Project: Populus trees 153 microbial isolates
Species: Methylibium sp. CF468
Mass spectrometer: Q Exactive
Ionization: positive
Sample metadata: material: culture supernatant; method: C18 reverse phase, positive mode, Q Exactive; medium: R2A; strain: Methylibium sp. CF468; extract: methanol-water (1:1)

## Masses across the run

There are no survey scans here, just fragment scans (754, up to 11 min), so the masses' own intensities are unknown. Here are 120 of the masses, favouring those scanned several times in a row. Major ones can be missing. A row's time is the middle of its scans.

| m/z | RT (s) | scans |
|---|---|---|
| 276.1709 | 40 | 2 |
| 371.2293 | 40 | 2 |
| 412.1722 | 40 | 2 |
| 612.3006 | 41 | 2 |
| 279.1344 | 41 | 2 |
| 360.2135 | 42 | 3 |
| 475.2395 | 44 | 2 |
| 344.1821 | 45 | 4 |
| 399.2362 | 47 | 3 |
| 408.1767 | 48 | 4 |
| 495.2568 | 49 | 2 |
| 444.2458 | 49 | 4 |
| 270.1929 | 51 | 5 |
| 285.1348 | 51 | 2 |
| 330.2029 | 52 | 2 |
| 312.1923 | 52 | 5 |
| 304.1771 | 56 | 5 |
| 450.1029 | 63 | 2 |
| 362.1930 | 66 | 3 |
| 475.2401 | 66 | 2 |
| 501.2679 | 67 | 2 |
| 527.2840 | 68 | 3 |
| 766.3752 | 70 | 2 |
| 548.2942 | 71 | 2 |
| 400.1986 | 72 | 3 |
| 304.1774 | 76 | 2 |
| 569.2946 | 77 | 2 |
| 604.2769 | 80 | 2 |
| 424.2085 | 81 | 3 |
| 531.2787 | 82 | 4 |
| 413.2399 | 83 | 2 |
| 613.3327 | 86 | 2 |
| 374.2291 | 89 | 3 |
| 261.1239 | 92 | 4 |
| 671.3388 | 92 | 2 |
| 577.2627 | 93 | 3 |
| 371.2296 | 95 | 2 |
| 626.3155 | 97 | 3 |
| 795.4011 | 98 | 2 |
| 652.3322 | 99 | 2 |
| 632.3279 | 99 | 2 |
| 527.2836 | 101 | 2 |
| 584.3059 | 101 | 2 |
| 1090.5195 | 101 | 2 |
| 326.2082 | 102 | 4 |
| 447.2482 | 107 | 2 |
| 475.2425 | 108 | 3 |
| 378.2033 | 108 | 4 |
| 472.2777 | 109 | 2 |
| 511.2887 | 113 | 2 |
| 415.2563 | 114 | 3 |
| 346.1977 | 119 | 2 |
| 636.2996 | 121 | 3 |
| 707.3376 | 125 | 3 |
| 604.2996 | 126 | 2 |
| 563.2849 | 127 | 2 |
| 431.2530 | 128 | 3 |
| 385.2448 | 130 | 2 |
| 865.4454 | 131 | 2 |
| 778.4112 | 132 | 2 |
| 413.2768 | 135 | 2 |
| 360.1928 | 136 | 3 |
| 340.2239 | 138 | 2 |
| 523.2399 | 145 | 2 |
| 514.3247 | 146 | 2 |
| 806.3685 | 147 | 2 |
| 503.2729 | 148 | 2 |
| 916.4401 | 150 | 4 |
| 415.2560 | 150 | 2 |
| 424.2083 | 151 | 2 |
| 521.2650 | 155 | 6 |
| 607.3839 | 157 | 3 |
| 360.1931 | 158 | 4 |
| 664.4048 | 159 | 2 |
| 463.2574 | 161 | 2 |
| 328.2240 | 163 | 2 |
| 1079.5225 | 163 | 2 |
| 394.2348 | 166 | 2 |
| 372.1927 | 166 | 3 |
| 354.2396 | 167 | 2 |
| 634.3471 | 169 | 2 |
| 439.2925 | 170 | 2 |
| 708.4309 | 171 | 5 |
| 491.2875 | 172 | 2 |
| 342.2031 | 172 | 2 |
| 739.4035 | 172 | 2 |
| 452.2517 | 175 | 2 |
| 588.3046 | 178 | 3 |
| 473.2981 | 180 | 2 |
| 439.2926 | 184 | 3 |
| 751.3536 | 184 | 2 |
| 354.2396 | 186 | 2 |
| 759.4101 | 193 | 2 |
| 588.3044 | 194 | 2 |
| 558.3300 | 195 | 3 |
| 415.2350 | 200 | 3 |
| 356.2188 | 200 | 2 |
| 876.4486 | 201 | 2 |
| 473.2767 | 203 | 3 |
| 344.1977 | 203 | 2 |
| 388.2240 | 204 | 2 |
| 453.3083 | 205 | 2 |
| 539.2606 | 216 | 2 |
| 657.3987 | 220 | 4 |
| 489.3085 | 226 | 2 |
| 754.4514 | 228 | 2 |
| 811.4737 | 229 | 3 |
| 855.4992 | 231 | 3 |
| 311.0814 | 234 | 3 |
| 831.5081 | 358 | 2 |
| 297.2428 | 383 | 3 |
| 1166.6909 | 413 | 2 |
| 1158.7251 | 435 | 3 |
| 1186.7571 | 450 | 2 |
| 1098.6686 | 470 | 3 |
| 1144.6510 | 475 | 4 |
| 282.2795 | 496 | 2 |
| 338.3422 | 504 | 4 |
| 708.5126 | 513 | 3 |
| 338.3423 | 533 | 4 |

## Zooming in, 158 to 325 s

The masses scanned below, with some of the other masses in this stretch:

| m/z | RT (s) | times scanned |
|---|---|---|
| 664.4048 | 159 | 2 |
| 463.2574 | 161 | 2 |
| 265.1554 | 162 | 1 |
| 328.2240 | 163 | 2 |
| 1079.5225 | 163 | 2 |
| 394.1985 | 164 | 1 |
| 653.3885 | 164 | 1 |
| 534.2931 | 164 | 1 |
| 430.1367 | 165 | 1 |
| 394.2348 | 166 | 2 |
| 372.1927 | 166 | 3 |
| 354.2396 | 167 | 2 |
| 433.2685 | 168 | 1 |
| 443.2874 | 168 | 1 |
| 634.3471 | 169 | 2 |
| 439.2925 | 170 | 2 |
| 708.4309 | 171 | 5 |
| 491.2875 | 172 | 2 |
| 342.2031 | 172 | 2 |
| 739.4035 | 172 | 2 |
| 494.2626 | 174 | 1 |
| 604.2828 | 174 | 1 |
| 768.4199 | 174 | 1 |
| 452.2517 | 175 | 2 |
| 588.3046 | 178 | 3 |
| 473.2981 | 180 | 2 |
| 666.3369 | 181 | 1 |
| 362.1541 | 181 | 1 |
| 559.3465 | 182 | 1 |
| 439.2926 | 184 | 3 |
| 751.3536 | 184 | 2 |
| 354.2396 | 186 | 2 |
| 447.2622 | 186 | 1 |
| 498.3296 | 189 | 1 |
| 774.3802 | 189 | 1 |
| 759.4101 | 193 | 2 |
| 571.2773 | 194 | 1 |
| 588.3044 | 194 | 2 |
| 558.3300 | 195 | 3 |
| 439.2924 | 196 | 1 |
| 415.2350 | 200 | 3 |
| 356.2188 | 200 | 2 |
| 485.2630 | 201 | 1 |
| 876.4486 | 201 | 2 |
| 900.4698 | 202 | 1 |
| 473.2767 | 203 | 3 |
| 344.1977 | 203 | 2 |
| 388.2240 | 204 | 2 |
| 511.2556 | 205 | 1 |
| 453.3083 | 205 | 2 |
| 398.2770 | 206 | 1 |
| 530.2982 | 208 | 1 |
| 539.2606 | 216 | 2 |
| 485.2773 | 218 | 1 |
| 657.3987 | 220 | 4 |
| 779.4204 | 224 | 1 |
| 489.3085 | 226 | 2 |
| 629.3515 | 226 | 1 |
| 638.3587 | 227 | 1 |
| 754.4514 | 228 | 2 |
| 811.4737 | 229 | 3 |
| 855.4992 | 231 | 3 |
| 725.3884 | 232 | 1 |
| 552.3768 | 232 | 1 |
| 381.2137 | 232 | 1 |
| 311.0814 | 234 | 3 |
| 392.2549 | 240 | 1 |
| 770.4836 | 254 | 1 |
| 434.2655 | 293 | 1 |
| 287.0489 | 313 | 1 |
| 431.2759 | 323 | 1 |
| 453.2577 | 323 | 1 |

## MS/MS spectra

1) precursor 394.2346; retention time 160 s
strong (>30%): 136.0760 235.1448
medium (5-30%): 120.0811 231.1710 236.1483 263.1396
C20H32N3O5+; most likely C20H31N3O5 as [M+H]+. No structure assigned.
Candidates for C20H31N3O5 [M+H]+, with the chance of each:
  Tyr-Val-Leu, CC(C)CC(NC(=O)C(NC(=O)C(N)Cc1ccc(O)cc1)C(C)C)C(=O)O (11%)
  Tyr-Val-Ile, CCC(C)C(NC(=O)C(NC(=O)C(N)Cc1ccc(O)cc1)C(C)C)C(=O)O (7%)
  something else (82%)
Peak formulas, by exact mass:
  263.1396 C14H19N2O3+
  235.1448 C13H19N2O2+
  231.1710 C11H23N2O3+
  136.0760 C8H10NO+

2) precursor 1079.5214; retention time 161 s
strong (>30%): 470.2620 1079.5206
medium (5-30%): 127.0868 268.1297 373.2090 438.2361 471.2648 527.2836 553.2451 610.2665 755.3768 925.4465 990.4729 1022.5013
Tentative composition C47H75N12O15S+.
Peak formulas, by exact mass:
  1079.5206 precursor
  1022.5013 C45H72N11O14S+ (loss of C2H3NO)
  990.4729 C44H68N11O13S+ (loss of C3H7NO2)
  127.0868 C6H11N2O+

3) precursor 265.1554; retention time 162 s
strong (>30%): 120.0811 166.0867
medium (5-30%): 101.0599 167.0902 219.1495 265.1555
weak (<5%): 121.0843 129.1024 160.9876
[M+H]+ of C14H20N2O3; a weak lead is 2-(5-aminopentanoylamino)-3-phenylpropanoic acid, NCCCCC(=O)NC(Cc1ccccc1)C(=O)O or something close to it. Likely class: Carboxylic acids and derivatives.
Candidates for C14H20N2O3 [M+H]+, with the chance of each:
  2-(5-aminopentanoylamino)-3-phenylpropanoic acid, NCCCCC(=O)NC(Cc1ccccc1)C(=O)O (12%)
  2-(4-aminopentanoylamino)-3-phenylpropanoic acid, CC(N)CCC(=O)NC(Cc1ccccc1)C(=O)O (11%)
  2-[(4-amino-2-methylbutanoyl)amino]-3-phenylpropanoic acid, CC(CCN)C(=O)NC(Cc1ccccc1)C(=O)O (4%)
  something else (73%)
Peak formulas, by exact mass:
  265.1555 precursor
  219.1495 C13H19N2O+ (loss of CH2O2)
  166.0867 C9H12NO2+ (loss of C5H9NO)
  101.0599 C5H9O2+

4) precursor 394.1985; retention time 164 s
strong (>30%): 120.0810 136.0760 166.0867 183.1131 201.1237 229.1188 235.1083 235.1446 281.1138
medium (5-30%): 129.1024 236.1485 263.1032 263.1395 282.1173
[M+H]+ of C19H27N3O6; a weak lead is Leu-Asp-Phe, CC(C)CC(N)C(=O)NC(CC(=O)O)C(=O)NC(Cc1ccccc1)C(=O)O or something close to it.
Peak formulas, by exact mass:
  281.1138 C13H17N2O5+
  263.1395 C14H19N2O3+
  263.1032 C13H15N2O4+
  235.1446 C13H19N2O2+
  235.1083 C12H15N2O3+
  229.1188 C10H17N2O4+
  201.1237 C9H17N2O3+
  183.1131 C9H15N2O2+
  166.0867 C9H12NO2+
  136.0760 C8H10NO+

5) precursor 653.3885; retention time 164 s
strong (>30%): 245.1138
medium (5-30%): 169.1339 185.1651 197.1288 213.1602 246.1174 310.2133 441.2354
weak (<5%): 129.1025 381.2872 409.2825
[M+H]+ of C31H52N6O9; a weak lead is CC(C)CC(NC(=O)C(N)C(C)C)C(=O)N1CCCC1C(=O)NC(C(=O)N1CCCC1C(=O)NC(CCC(=O)O)C(=O)O)C(C)C or something close to it.
Peak formulas, by exact mass:
  441.2354 C20H33N4O7+
  381.2872 C20H37N4O3+
  310.2133 C16H28N3O3+
  213.1602 C11H21N2O2+
  197.1288 C10H17N2O2+
  185.1651 C10H21N2O+
  169.1339 C9H17N2O+

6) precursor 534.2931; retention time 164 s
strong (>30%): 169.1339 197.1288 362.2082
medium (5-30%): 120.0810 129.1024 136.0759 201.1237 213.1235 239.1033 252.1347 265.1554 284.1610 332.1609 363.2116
C26H40N5O7+; most likely C26H39N5O7 as [M+H]+. No structure assigned.
Peak formulas, by exact mass:
  362.2082 C19H28N3O4+
  332.1609 C17H22N3O4+
  284.1610 C13H22N3O4+
  265.1554 C14H21N2O3+
  252.1347 C12H18N3O3+
  239.1033 C11H15N2O4+
  213.1235 C10H17N2O3+
  201.1237 C9H17N2O3+
  197.1288 C10H17N2O2+
  169.1339 C9H17N2O+
  136.0759 C8H10NO+

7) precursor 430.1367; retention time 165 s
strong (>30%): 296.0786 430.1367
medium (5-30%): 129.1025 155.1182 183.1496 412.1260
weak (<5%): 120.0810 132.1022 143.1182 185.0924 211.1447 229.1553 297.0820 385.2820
C19H20N5O7+; most likely C19H19N5O7 as [M+H]+. No structure assigned. Likely class: Pteridines and derivatives. A better scan would help confirm this.
Candidates for C19H19N5O7 [M+H]+, with the chance of each:
  O=c1[nH]c(=O)c2nc(-c3c[nH]c4ccccc34)c(=O)n(CC(O)C(O)C(O)CO)c2[nH]1 (45%)
  something else (55%)
Peak formulas, by exact mass:
  430.1367 precursor
  412.1260 C19H18N5O6+ (loss of H2O)
  296.0786 C14H10N5O3+
  185.0924 C8H13N2O3+

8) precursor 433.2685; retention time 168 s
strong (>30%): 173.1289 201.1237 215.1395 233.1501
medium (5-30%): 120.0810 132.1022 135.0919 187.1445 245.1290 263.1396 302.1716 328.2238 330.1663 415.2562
Formula candidates: C24H37N2O5+, score 0.53. If right, neutral C24H36N2O5, [M+H]+. Assuming C24H37N2O5+: assigned product ions: 263.1396 C14H19N2O3+, 245.1290 C14H17N2O2+, 233.1501 C10H21N2O4+, 215.1395 C10H19N2O3+, 201.1237 C9H17N2O3+, 187.1445 C9H19N2O2+, 173.1289 C8H17N2O2+, 135.0919 C8H11N2+, 132.1022 C6H14NO2+. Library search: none.

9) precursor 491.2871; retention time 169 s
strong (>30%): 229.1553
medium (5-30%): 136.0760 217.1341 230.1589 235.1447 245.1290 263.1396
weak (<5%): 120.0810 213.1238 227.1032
Ion formula C25H39N4O6+; adduct and structure open.
Peak formulas, by exact mass:
  263.1396 C14H19N2O3+
  245.1290 C14H17N2O2+
  235.1447 C13H19N2O2+
  229.1553 C11H21N2O3+
  217.1341 C13H17N2O+
  136.0760 C8H10NO+

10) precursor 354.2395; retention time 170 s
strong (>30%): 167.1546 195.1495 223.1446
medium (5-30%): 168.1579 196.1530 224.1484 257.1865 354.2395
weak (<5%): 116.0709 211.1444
C18H32N3O4+; most likely C18H31N3O4 as [M+H]+. No structure assigned.
Peak formulas, by exact mass:
  354.2395 precursor
  257.1865 C13H25N2O3+ (loss of C5H7NO)
  223.1446 C12H19N2O2+
  195.1495 C11H19N2O+
  167.1546 C10H19N2+

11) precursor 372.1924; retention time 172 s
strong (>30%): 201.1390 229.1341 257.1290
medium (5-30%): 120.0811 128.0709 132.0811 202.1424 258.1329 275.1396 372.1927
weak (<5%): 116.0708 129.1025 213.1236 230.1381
C20H26N3O4+; most likely C20H25N3O4 as [M+H]+. No structure assigned. Likely class: Carboxylic acids and derivatives.
Peak formulas, by exact mass:
  372.1927 precursor
  275.1396 C15H19N2O3+ (loss of C5H7NO)
  257.1290 C15H17N2O2+
  229.1341 C14H17N2O+
  201.1390 C13H17N2+
  132.0811 C9H10N+
  128.0709 C6H10NO2+

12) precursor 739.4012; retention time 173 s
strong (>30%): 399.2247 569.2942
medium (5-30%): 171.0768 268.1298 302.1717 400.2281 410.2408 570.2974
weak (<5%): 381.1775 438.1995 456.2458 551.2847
Small ions: 171.0768 C7H11N2O3+. Formula candidates: C37H59N2O13+, score 0.12. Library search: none.

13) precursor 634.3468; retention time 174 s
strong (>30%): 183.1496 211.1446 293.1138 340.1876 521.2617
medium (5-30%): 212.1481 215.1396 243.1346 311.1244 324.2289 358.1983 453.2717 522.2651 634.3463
C31H48N5O9+; most likely C31H47N5O9 as [M+H]+. No structure assigned.
Peak formulas, by exact mass:
  634.3463 precursor
  521.2617 C25H37N4O8+
  453.2717 C22H37N4O6+
  358.1983 C16H28N3O6+
  340.1876 C16H26N3O5+
  324.2289 C17H30N3O3+
  311.1244 C14H19N2O6+
  293.1138 C14H17N2O5+
  243.1346 C11H19N2O4+
  215.1396 C10H19N2O3+
  211.1446 C11H19N2O2+
  183.1496 C10H19N2O+

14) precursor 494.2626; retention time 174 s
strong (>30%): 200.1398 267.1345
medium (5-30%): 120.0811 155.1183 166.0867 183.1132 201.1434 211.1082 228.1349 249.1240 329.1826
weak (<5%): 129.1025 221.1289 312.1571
C23H36N5O7+; most likely C23H35N5O7 as [M+H]+. No structure assigned.
Peak formulas, by exact mass:
  329.1826 C14H25N4O5+
  267.1345 C13H19N2O4+
  249.1240 C13H17N2O3+
  228.1349 C10H18N3O3+
  211.1082 C10H15N2O3+
  200.1398 C9H18N3O2+
  183.1132 C9H15N2O2+
  166.0867 C9H12NO2+
  155.1183 C8H15N2O+

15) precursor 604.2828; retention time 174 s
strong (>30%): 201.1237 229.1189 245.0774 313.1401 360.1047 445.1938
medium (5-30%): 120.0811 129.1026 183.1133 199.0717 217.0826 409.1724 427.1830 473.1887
C25H42N5O12+; most likely C25H41N5O12 as [M+H]+. No structure assigned.
Peak formulas, by exact mass:
  473.1887 C19H29N4O10+
  445.1938 C18H29N4O9+
  360.1047 C13H18N3O9+
  313.1401 C14H21N2O6+
  245.0774 C9H13N2O6+
  229.1189 C10H17N2O4+
  217.0826 C8H13N2O5+
  201.1237 C9H17N2O3+
  199.0717 C8H11N2O4+
  183.1133 C9H15N2O2+

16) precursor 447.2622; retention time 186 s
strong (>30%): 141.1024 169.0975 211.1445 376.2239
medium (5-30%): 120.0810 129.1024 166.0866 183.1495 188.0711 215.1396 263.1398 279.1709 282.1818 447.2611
C23H35N4O5+; most likely C23H34N4O5 as [M+H]+. No structure assigned.
Candidates for C23H34N4O5 [M+H]+, with the chance of each:
  CC(C)CC(NC(=O)C1CCCN1C(=O)C(C)N)C(=O)NC(Cc1ccccc1)C(=O)O (in silico) (7%)
  CCC(C)C(NC(=O)C1CCCN1C(=O)C(C)N)C(=O)NC(Cc1ccccc1)C(=O)O (in silico) (3%)
  something else (90%)
Peak formulas, by exact mass:
  447.2611 precursor
  376.2239 C20H30N3O4+ (loss of C3H5NO)
  282.1818 C14H24N3O3+
  279.1709 C15H23N2O3+
  263.1398 C14H19N2O3+
  215.1396 C10H19N2O3+
  211.1445 C11H19N2O2+
  188.0711 C11H10NO2+
  183.1495 C10H19N2O+
  169.0975 C8H13N2O2+
  166.0866 C9H12NO2+
  141.1024 C7H13N2O+

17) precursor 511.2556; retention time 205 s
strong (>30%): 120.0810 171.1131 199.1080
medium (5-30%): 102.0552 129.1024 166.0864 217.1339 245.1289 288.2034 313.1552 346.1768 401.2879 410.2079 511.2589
C27H35N4O6+; most likely C27H34N4O6 as [M+H]+. No structure assigned. Likely class: Polypeptides.
Candidates for C27H34N4O6 [M+H]+, with the chance of each:
  CC(O)C(N)C(=O)N1CCCC1C(=O)NC(Cc1ccccc1)C(=O)NC(Cc1ccccc1)C(=O)O (in silico) (19%)
  something else (81%)
Peak formulas, by exact mass:
  511.2589 precursor
  410.2079 C23H28N3O4+
  346.1768 C18H24N3O4+
  313.1552 C18H21N2O3+
  245.1289 C14H17N2O2+
  217.1339 C13H17N2O+
  199.1080 C9H15N2O3+
  171.1131 C8H15N2O2+
  166.0864 C9H12NO2+
  102.0552 C4H8NO2+

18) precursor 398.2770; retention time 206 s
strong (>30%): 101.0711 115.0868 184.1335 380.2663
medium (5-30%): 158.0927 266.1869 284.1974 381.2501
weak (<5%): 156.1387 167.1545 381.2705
Tentative composition C19H36N5O4+.
Peak formulas, by exact mass:
  381.2501 C19H33N4O4+ (loss of NH3)
  380.2663 C19H34N5O3+ (loss of H2O)
  284.1974 C14H26N3O3+
  266.1869 C14H24N3O2+
  184.1335 C10H18NO2+
  158.0927 C6H12N3O2+
  115.0868 C5H11N2O+
  101.0711 C4H9N2O+

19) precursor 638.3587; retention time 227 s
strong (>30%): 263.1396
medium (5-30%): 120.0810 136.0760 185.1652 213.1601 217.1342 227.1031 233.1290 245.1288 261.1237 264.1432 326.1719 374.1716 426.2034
C34H48N5O7+; most likely C34H47N5O7 as [M+H]+. No structure assigned.
Peak formulas, by exact mass:
  426.2034 C23H28N3O5+
  374.1716 C19H24N3O5+
  326.1719 C15H24N3O5+
  263.1396 C14H19N2O3+
  261.1237 C14H17N2O3+
  245.1288 C14H17N2O2+
  233.1290 C13H17N2O2+
  227.1031 C10H15N2O4+
  217.1342 C13H17N2O+
  213.1601 C11H21N2O2+
  185.1652 C10H21N2O+
  136.0760 C8H10NO+

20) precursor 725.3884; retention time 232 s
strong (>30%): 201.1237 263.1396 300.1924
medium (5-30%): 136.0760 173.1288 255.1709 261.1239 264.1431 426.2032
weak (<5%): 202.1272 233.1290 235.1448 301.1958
C37H53N6O9+; most likely C37H52N6O9 as [M+H]+. No structure assigned.
Candidates for C37H52N6O9 [M+H]+, with the chance of each:
  CC(C)CC(NC(=O)C(N)CO)C(=O)NC(C(=O)NC(Cc1ccc(O)cc1)C(=O)N1CCCC1C(=O)NC(Cc1ccccc1)C(=O)O)C(C)C (in silico) (10%)
  something else (90%)
Peak formulas, by exact mass:
  426.2032 C23H28N3O5+
  300.1924 C14H26N3O4+
  263.1396 C14H19N2O3+
  261.1239 C14H17N2O3+
  255.1709 C13H23N2O3+
  235.1448 C13H19N2O2+
  233.1290 C13H17N2O2+
  201.1237 C9H17N2O3+
  173.1288 C8H17N2O2+
  136.0760 C8H10NO+

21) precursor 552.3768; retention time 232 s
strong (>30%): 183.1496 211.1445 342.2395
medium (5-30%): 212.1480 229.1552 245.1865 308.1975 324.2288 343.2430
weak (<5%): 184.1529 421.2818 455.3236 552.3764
C28H50N5O6+; most likely C28H49N5O6 as [M+H]+. No structure assigned.
Candidates for C28H49N5O6 [M+H]+, with the chance of each:
  CCC(C)C(N)C(=O)N1CCCC1C(=O)NC(C(=O)N1CCCC1C(=O)NC(C(=O)O)C(C)CC)C(C)CC (in silico) (10%)
  CC(C)CC(NC(=O)C(CC(C)C)NC(=O)C1CCCN1C(=O)C(CC(C)C)NC(=O)C1CCCN1)C(=O)O (4%)
  something else (86%)
Peak formulas, by exact mass:
  552.3764 precursor
  455.3236 C23H43N4O5+ (loss of C5H7NO)
  342.2395 C17H32N3O4+
  324.2288 C17H30N3O3+
  308.1975 C16H26N3O3+
  245.1865 C12H25N2O3+
  229.1552 C11H21N2O3+
  211.1445 C11H19N2O2+
  183.1496 C10H19N2O+

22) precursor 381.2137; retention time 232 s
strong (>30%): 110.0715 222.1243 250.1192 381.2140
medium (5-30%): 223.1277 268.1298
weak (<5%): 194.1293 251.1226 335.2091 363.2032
C18H29N4O5+; most likely C18H28N4O5 as [M+H]+. No structure assigned.
Peak formulas, by exact mass:
  381.2140 precursor
  363.2032 C18H27N4O4+ (loss of H2O)
  268.1298 C12H18N3O4+
  250.1192 C12H16N3O3+
  222.1243 C11H16N3O2+
  110.0715 C5H8N3+

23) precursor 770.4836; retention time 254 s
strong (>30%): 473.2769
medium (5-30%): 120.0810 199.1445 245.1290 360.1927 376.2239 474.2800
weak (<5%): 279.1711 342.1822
C40H64N7O8+; most likely C40H63N7O8 as [M+H]+. No structure assigned.
Candidates for C40H63N7O8 [M+H]+, with the chance of each:
  CC(C)CC(NC(=O)C(Cc1ccccc1)NC(=O)C1CCCN1C(=O)C1CCCN1C(=O)C(NC(=O)C(NC(=O)C(N)C(C)C)C(C)C)C(C)C)C(=O)O (in silico) (15%)
  something else (85%)
Peak formulas, by exact mass:
  473.2769 C25H37N4O5+
  279.1711 C15H23N2O3+
  245.1290 C14H17N2O2+
  199.1445 C10H19N2O2+

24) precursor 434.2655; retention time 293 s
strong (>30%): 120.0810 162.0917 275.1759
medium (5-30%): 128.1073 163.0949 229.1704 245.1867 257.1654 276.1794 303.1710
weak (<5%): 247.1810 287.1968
C23H36N3O5+; most likely C23H35N3O5 as [M+H]+. No structure assigned.
Peak formulas, by exact mass:
  303.1710 C17H23N2O3+
  275.1759 C16H23N2O2+
  257.1654 C16H21N2O+
  245.1867 C12H25N2O3+
  229.1704 C15H21N2+
  162.0917 C10H12NO+
  128.1073 C7H14NO+

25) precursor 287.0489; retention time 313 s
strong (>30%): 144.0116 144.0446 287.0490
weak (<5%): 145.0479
C14H11N2O3S+; most likely C14H10N2O3S as [M+H]+. No structure assigned. Likely class: Indoles and derivatives.
Candidates for C14H10N2O3S [M+H]+, with the chance of each:
  methyl 2-(1H-indole-3-carbonyl)-1,3-thiazole-4-carboxylate, COC(=O)c1csc(C(=O)c2c[nH]c3ccccc23)n1 (7%)
  Cc1sc(C(=O)c2c[nH]c3ccccc23)nc1C(=O)O (5%)
  O=C(O)c1csc(CC(=O)c2c[nH]c3ccccc23)n1 (in silico) (5%)
  O=C(O)Cc1csc(C(=O)c2c[nH]c3ccccc23)n1 (in silico) (3%)
  something else (80%)
Peak formulas, by exact mass:
  287.0490 precursor
  144.0446 C9H6NO+
  144.0116 C5H6NO2S+

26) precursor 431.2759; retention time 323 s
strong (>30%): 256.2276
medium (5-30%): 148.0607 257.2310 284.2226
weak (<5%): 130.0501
C21H39N2O7+; most likely C21H38N2O7 as [M+H]+. No structure assigned.
Candidates for C21H38N2O7 [M+H]+, with the chance of each:
  CCCCCCCC(O)CC(=O)NC(CC(C)C)C(=O)NC(CCC(=O)O)C(=O)O (in silico) (9%)
  CCCCCCCC(O)CC(=O)NC(C(=O)NC(CCC(=O)O)C(=O)O)C(C)CC (in silico) (6%)
  something else (85%)
Peak formulas, by exact mass:
  284.2226 C16H30NO3+
  256.2276 C15H30NO2+
  148.0607 C5H10NO4+
  130.0501 C5H8NO3+

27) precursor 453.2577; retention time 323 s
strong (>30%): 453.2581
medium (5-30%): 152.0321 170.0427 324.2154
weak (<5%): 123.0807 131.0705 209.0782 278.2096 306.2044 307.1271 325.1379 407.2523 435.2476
Elutes with scan 26, and the two masses fit one molecule, C21H38N2O7, as [M+H]+ there and [M+Na]+ here. The ion is then C21H38N2NaO7+.
Candidates for C21H38N2O7 [M+Na]+, with the chance of each:
  CCCCCCCC(O)CC(=O)NC(CC(C)C)C(=O)NC(CCC(=O)O)C(=O)O (in silico) (10%)
  CCCCCCCC(O)CC(=O)NC(C(=O)NC(CCC(=O)O)C(=O)O)C(C)CC (in silico) (5%)
  something else (85%)
Peak formulas, by exact mass:
  453.2581 precursor
  435.2476 C21H36N2NaO6+ (loss of H2O)
  407.2523 C20H36N2NaO5+ (loss of CH2O2)
  325.1379 C13H22N2NaO6+
  324.2154 C16H31NNaO4+
  306.2044 C16H29NNaO3+
  278.2096 C15H29NNaO2+
  170.0427 C5H9NNaO4+
  152.0321 C5H7NNaO3+

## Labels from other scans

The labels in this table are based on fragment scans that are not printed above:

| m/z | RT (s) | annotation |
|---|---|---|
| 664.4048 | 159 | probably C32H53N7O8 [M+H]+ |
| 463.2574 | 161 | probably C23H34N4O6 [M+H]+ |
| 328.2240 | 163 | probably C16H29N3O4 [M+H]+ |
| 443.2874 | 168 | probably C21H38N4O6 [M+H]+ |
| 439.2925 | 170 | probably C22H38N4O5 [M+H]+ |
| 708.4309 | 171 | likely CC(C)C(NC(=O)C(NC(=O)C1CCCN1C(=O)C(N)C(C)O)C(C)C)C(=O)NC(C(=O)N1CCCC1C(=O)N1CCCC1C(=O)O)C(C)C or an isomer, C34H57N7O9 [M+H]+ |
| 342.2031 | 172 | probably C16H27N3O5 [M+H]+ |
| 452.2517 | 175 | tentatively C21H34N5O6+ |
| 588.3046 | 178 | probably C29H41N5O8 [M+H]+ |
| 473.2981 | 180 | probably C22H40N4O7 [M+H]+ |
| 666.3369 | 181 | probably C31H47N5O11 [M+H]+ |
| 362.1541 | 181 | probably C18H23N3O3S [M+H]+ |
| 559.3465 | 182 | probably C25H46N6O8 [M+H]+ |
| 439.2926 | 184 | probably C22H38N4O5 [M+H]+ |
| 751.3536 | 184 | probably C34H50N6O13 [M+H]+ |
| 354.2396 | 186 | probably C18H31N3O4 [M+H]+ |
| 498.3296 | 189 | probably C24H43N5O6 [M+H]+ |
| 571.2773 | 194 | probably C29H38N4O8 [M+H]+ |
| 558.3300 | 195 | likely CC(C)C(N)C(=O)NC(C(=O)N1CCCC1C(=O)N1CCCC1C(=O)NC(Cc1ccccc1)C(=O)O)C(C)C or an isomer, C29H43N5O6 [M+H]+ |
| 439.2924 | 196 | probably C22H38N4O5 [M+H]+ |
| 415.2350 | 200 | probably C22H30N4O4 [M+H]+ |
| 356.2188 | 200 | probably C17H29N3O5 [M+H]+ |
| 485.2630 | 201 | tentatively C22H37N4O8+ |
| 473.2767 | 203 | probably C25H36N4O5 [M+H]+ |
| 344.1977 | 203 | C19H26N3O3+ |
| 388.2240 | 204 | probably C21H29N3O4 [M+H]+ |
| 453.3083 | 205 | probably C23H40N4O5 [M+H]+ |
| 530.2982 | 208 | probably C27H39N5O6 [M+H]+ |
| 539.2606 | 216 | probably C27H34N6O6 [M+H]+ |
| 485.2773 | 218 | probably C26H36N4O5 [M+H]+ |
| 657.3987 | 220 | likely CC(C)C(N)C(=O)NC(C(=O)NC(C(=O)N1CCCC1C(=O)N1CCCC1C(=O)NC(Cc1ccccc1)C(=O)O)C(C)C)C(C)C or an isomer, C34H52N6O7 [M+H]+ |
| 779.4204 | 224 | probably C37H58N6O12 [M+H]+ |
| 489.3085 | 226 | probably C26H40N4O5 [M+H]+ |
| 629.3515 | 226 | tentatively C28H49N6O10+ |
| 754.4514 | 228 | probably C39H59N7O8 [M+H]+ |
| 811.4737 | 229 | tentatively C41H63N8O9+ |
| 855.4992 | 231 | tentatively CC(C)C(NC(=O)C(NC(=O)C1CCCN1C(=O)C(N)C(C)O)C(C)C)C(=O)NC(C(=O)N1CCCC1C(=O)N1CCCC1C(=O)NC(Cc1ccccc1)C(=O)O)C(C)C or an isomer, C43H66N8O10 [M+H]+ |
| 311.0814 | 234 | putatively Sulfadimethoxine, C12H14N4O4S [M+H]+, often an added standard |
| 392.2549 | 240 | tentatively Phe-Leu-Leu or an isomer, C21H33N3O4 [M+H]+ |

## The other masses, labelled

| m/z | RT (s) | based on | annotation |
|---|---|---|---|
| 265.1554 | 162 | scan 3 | tentatively 2-(5-aminopentanoylamino)-3-phenylpropanoic acid or an isomer, C14H20N2O3 [M+H]+ |
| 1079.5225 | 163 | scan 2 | tentatively C47H75N12O15S+ |
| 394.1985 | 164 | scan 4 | tentatively Leu-Asp-Phe or an isomer, C19H27N3O6 [M+H]+ |
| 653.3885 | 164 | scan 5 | tentatively CC(C)CC(NC(=O)C(N)C(C)C)C(=O)N1CCCC1C(=O)NC(C(=O)N1CCCC1C(=O)NC(CCC(=O)O)C(=O)O)C(C)C or an isomer, C31H52N6O9 [M+H]+ |
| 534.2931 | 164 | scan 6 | probably C26H39N5O7 [M+H]+ |
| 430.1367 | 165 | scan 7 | probably C19H19N5O7 [M+H]+ |
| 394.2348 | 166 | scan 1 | probably C20H31N3O5 [M+H]+ |
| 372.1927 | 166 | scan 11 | probably C20H25N3O4 [M+H]+ |
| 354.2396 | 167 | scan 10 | probably C18H31N3O4 [M+H]+ |
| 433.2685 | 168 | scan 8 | not assigned |
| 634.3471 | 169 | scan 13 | probably C31H47N5O9 [M+H]+ |
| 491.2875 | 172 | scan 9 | C25H39N4O6+ |
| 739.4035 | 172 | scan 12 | not assigned |
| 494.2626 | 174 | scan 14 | probably C23H35N5O7 [M+H]+ |
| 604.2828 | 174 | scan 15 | probably C25H41N5O12 [M+H]+ |
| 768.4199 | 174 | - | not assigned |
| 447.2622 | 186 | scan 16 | probably C23H34N4O5 [M+H]+ |
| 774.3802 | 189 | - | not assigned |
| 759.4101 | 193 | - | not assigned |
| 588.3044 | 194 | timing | probably [M+NH4]+ of the molecule that gives 571.2773 (C29H38N4O8) |
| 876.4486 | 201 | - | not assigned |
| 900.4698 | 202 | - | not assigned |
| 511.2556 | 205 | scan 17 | probably C27H34N4O6 [M+H]+ |
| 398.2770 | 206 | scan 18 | tentatively C19H36N5O4+ |
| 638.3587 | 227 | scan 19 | probably C34H47N5O7 [M+H]+ |
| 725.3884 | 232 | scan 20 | probably C37H52N6O9 [M+H]+ |
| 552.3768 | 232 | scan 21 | probably C28H49N5O6 [M+H]+ |
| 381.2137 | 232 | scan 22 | probably C18H28N4O5 [M+H]+ |
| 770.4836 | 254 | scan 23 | probably C40H63N7O8 [M+H]+ |
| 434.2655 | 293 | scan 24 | probably C23H35N3O5 [M+H]+ |
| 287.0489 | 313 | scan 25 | probably C14H10N2O3S [M+H]+ |
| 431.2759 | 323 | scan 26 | probably C21H38N2O7 [M+H]+ |
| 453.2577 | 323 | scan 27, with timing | probably [M+Na]+ of the molecule that gives 431.2759 (C21H38N2O7) |

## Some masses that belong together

- At 194 s, 2 masses probably come from one molecule, C29H38N4O8: 571.2773 [M+H]+ and 588.3044 [M+NH4]+.
- At 323 s, 2 masses probably come from one molecule, C21H38N2O7: 431.2759 [M+H]+ and 453.2577 [M+Na]+.